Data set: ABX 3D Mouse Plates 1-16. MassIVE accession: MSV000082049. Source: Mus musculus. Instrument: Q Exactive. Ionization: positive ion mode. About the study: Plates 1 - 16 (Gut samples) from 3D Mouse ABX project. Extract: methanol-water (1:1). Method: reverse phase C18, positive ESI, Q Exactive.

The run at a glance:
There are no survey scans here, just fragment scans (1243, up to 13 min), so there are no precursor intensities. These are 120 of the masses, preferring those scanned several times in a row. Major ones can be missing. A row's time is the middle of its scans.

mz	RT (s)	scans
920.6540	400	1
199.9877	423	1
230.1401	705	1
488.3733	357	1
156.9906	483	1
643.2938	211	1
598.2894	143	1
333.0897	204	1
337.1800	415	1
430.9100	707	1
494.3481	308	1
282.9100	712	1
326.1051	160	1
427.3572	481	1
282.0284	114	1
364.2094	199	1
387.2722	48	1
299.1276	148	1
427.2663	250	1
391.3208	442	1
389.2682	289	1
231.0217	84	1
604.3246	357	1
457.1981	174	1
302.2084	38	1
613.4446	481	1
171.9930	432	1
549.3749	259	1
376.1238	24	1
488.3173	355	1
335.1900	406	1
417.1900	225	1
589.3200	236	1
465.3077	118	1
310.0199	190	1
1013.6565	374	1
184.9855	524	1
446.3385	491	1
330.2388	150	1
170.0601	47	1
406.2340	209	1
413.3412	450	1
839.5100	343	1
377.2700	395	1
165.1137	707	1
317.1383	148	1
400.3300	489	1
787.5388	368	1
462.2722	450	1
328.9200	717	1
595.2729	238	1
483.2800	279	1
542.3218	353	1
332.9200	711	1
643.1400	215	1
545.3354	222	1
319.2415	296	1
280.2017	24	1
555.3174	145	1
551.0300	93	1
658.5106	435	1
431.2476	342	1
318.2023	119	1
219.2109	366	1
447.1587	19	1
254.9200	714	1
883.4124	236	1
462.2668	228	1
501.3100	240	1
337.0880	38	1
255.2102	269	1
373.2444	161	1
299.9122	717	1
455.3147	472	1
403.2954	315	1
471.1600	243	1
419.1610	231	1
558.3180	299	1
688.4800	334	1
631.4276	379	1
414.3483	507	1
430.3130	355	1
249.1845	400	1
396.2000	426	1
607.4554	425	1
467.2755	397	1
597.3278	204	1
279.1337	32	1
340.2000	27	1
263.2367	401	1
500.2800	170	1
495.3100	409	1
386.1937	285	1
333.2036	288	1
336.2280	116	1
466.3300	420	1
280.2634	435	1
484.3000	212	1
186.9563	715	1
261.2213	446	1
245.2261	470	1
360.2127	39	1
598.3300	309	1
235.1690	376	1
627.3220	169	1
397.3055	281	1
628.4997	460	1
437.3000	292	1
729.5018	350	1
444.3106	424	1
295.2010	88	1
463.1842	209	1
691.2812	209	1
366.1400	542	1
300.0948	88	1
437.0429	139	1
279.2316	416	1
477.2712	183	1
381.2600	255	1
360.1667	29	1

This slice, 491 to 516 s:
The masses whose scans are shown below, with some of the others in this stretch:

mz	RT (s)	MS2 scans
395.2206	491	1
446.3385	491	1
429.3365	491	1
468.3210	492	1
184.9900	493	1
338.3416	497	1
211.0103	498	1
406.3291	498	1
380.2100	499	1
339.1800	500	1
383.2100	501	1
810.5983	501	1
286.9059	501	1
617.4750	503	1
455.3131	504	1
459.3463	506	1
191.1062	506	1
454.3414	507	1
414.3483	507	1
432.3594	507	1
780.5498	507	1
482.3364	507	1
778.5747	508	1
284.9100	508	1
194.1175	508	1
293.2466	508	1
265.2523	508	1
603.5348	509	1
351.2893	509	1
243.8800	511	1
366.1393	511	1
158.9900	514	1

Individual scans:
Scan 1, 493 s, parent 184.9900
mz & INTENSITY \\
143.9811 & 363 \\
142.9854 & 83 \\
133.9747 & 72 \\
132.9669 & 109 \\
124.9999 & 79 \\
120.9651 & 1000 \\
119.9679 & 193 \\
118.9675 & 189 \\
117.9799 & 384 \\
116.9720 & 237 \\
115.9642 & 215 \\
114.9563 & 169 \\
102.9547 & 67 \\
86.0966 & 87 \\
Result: Likely inorganic or metal-containing ion.

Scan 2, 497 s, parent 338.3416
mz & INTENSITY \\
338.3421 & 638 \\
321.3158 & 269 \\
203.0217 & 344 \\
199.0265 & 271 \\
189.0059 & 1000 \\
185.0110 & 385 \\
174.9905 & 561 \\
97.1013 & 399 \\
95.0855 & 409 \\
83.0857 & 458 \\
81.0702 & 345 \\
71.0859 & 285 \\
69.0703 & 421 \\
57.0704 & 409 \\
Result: Ion formula C22H44NO+; adduct and structure open.
Fragment ions: 57.0704 C4H9+ | 69.0703 C5H9+ | 71.0859 C5H11+ | 81.0702 C6H9+ | 83.0857 C6H11+ | 95.0855 C7H11+ | 97.1013 C7H13+ | 321.3158 C22H41O+ (NH3 lost) | 338.3421 C22H44NO+ (precursor)

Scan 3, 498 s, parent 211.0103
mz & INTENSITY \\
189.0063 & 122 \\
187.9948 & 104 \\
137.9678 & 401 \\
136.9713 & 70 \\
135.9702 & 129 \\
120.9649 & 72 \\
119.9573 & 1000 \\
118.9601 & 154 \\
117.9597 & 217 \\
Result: Likely inorganic or metal-containing ion.

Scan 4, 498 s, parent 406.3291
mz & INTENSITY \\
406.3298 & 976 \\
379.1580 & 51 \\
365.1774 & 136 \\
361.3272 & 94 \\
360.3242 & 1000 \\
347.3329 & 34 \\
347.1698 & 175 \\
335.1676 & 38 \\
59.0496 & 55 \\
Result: Ion formula C23H45NNaO3+; adduct and structure open. A better scan would help confirm this.
Possible structures for C23H45NO3 [M+Na]+ (probability): 21% Serinolamide A, CCCCCCCCCCCCCC=CCCC(=O)N(C)C(CO)COC | 79% something else
Fragment ions: 59.0496 C3H7O+ | 360.3242 C22H43NNaO+ (CH2O2 lost) | 406.3298 C23H45NNaO3+ (precursor)

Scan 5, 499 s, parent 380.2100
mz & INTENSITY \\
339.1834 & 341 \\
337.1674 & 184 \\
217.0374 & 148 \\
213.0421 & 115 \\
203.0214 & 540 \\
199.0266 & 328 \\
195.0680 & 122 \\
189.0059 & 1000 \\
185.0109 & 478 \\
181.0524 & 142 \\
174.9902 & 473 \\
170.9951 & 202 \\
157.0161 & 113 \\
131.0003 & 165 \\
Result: Likely metal adduct ion.

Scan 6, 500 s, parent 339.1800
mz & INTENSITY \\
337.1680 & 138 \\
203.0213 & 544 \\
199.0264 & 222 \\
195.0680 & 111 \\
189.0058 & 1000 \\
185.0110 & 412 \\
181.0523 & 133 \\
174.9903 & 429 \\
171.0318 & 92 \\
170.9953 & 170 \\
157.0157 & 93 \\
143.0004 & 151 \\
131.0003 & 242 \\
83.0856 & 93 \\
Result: Likely metal adduct ion.

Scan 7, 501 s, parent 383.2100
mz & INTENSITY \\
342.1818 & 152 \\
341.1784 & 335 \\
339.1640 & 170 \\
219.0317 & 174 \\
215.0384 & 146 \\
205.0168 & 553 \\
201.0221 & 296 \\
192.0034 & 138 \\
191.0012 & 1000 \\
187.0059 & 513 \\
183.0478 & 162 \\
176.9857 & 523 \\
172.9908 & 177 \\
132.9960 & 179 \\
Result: Ranked ion formulas (unconfirmed): C17H35O7S+ 0.57. Top candidate: [M+H]+ of C17H34O7S. If C17H35O7S+: fragment formulas: 205.0168 C7H9O5S+, 201.0221 C8H9O4S+, 191.0012 C6H7O5S+, 187.0059 C7H7O4S+, 183.0478 C9H11O2S+, 176.9857 C5H5O5S+, 172.9908 C6H5O4S+, 132.9960 C4H5O3S+. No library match.

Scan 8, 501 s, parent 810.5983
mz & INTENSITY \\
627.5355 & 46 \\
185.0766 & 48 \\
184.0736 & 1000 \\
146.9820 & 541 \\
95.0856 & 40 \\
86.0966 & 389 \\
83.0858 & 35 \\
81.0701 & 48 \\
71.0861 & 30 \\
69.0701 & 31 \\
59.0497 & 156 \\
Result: C46H85NO8P+; most likely C46H84NO8P as [M+H]+. No structure assigned. Class: Glycerophospholipids. A better scan would help confirm this.
Fragment ions: 59.0497 C3H7O+ | 81.0701 C6H9+ | 86.0966 C5H12N+ | 95.0856 C7H11+ | 184.0736 C5H15NO4P+ | 627.5355 C41H71O4+

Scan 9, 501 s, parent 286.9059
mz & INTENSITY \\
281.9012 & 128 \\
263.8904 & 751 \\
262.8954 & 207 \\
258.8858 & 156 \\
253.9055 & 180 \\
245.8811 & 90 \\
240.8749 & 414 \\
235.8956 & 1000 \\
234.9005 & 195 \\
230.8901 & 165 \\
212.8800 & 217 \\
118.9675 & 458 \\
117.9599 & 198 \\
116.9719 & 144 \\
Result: Likely inorganic or metal-containing ion.

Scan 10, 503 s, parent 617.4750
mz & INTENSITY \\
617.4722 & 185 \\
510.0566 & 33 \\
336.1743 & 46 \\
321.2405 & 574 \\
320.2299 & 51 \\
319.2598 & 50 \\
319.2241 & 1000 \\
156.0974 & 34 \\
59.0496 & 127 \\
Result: C36H66NaO6+; most likely C36H66O6 as [M+Na]+. No structure assigned.
Fragment ions: 59.0496 C3H7O+ | 319.2241 C18H32NaO3+ | 319.2598 C19H36NaO2+ | 321.2405 C18H34NaO3+ | 617.4722 C36H66NaO6+ (precursor)

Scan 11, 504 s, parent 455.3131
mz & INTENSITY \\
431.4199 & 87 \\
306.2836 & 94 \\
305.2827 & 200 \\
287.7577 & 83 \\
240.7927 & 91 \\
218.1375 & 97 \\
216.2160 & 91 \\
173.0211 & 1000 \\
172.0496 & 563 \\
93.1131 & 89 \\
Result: Best ion formula, uncertain: C27H44NaO4+.
Fragment ions: 172.0496 C9H9NaO2+• | 173.0211 C8H6NaO3+

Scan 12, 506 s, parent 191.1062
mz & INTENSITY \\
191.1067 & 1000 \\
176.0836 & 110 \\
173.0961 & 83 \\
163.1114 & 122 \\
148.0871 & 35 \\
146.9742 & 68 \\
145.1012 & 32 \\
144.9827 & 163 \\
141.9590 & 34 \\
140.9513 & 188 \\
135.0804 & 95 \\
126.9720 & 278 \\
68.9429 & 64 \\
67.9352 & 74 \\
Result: Ion formula C12H15O2+; adduct and structure open.

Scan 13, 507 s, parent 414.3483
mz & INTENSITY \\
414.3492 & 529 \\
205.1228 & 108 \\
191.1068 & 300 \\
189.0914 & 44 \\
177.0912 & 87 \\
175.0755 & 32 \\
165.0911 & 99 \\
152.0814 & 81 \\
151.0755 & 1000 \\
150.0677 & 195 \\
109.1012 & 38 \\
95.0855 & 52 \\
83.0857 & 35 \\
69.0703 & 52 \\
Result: By mass alone: 95.0855 C7H11+, 69.0703 C5H9+. No formula scored well. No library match.

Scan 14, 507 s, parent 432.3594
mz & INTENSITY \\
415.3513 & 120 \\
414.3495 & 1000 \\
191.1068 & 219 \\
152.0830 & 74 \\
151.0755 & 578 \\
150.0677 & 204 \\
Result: Neutral losses: H2O to 414.3495. Ranked ion formulas (unconfirmed): C26H46N3O2+ 0.75. Top candidate: [M+H]+ of C26H45N3O2. If C26H46N3O2+: assigned product ions: 414.3495 C26H44N3O+, 191.1068 C12H15O2+, 151.0755 C9H11O2+. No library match.

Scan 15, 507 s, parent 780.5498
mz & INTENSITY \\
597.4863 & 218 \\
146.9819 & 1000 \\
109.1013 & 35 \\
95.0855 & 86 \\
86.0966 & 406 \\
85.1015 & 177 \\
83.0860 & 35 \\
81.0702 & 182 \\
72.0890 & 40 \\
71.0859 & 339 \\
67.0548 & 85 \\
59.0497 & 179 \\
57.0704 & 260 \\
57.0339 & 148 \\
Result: C42H80NNaO8P+; most likely C42H80NO8P as [M+Na]+. No structure assigned.
Fragment ions: 57.0339 C3H5O+ | 57.0704 C4H9+ | 59.0497 C3H7O+ | 67.0548 C5H7+ | 71.0859 C5H11+ | 81.0702 C6H9+ | 85.1015 C6H13+ | 86.0966 C5H12N+ | 95.0855 C7H11+ | 146.9819 C2H5NaO4P+

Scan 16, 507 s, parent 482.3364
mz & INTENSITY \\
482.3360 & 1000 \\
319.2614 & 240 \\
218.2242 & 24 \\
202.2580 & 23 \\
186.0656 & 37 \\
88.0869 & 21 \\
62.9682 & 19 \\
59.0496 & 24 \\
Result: By mass alone: 88.0869 C3H10N3+, 59.0496 C3H7O+. No formula scored well. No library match.

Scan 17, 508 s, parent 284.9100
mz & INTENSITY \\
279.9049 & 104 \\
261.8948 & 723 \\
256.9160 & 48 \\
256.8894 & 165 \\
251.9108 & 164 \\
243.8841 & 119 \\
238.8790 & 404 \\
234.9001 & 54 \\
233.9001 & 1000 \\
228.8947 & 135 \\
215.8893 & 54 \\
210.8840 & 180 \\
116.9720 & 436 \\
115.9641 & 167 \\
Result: Likely inorganic or metal-containing ion.

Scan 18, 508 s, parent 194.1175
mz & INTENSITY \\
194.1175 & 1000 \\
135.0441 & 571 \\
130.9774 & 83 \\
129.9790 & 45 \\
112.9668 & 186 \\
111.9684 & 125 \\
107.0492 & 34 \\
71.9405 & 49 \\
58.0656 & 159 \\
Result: C11H16NO2+; most likely C11H16NO2 as [M]+. No structure assigned.
Possible structures for C11H16NO2 [M]+ (probability): 51% (4-carboxyphenyl)methyl-trimethylazanium, C[N+](C)(C)Cc1ccc(C(=O)O)cc1 | 49% something else
Fragment ions: 58.0656 C3H8N+ | 107.0492 C7H7O+ (C4H9NO lost) | 135.0441 C8H7O2+ (C3H9N lost) | 194.1175 C11H16NO2+ (precursor)

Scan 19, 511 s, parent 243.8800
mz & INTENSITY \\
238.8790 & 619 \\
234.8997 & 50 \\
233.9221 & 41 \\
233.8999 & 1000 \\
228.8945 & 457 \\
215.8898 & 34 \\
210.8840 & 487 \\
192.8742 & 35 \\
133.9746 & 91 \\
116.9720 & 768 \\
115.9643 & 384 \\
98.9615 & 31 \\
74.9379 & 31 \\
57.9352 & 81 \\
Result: Likely inorganic or metal-containing ion.

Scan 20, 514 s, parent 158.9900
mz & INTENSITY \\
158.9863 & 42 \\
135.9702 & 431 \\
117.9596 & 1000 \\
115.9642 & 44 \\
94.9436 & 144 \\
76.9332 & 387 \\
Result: Likely inorganic or metal-containing ion.

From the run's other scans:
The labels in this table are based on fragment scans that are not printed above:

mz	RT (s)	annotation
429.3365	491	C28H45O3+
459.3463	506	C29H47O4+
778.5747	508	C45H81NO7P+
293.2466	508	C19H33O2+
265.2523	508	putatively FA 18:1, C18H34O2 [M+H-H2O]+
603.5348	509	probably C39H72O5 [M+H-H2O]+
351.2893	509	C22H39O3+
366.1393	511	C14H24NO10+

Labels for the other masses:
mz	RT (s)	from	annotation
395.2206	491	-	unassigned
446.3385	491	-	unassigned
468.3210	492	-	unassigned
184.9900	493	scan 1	probably an inorganic or metal-containing ion
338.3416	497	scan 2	C22H44NO+
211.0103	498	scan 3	probably an inorganic or metal-containing ion
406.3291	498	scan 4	probably C23H45NNaO3+
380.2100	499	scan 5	probably a metal adduct ion
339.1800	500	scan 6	probably a metal adduct ion
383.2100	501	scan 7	unassigned
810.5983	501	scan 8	probably C46H84NO8P [M+H]+
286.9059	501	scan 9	probably an inorganic or metal-containing ion
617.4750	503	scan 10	probably C36H66O6 [M+Na]+
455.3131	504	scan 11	tentatively C27H44NaO4+
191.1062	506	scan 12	probably C12H15O2+
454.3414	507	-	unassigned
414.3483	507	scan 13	unassigned
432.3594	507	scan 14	unassigned
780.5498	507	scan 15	probably C42H80NO8P [M+Na]+
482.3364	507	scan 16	unassigned
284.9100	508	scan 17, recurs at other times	probably an inorganic or metal-containing ion (perhaps background, or a peak's tail)
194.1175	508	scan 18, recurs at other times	probably C11H16NO2 [M]+ (perhaps background, or a peak's tail)
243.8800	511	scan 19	probably an inorganic or metal-containing ion
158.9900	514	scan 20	probably an inorganic or metal-containing ion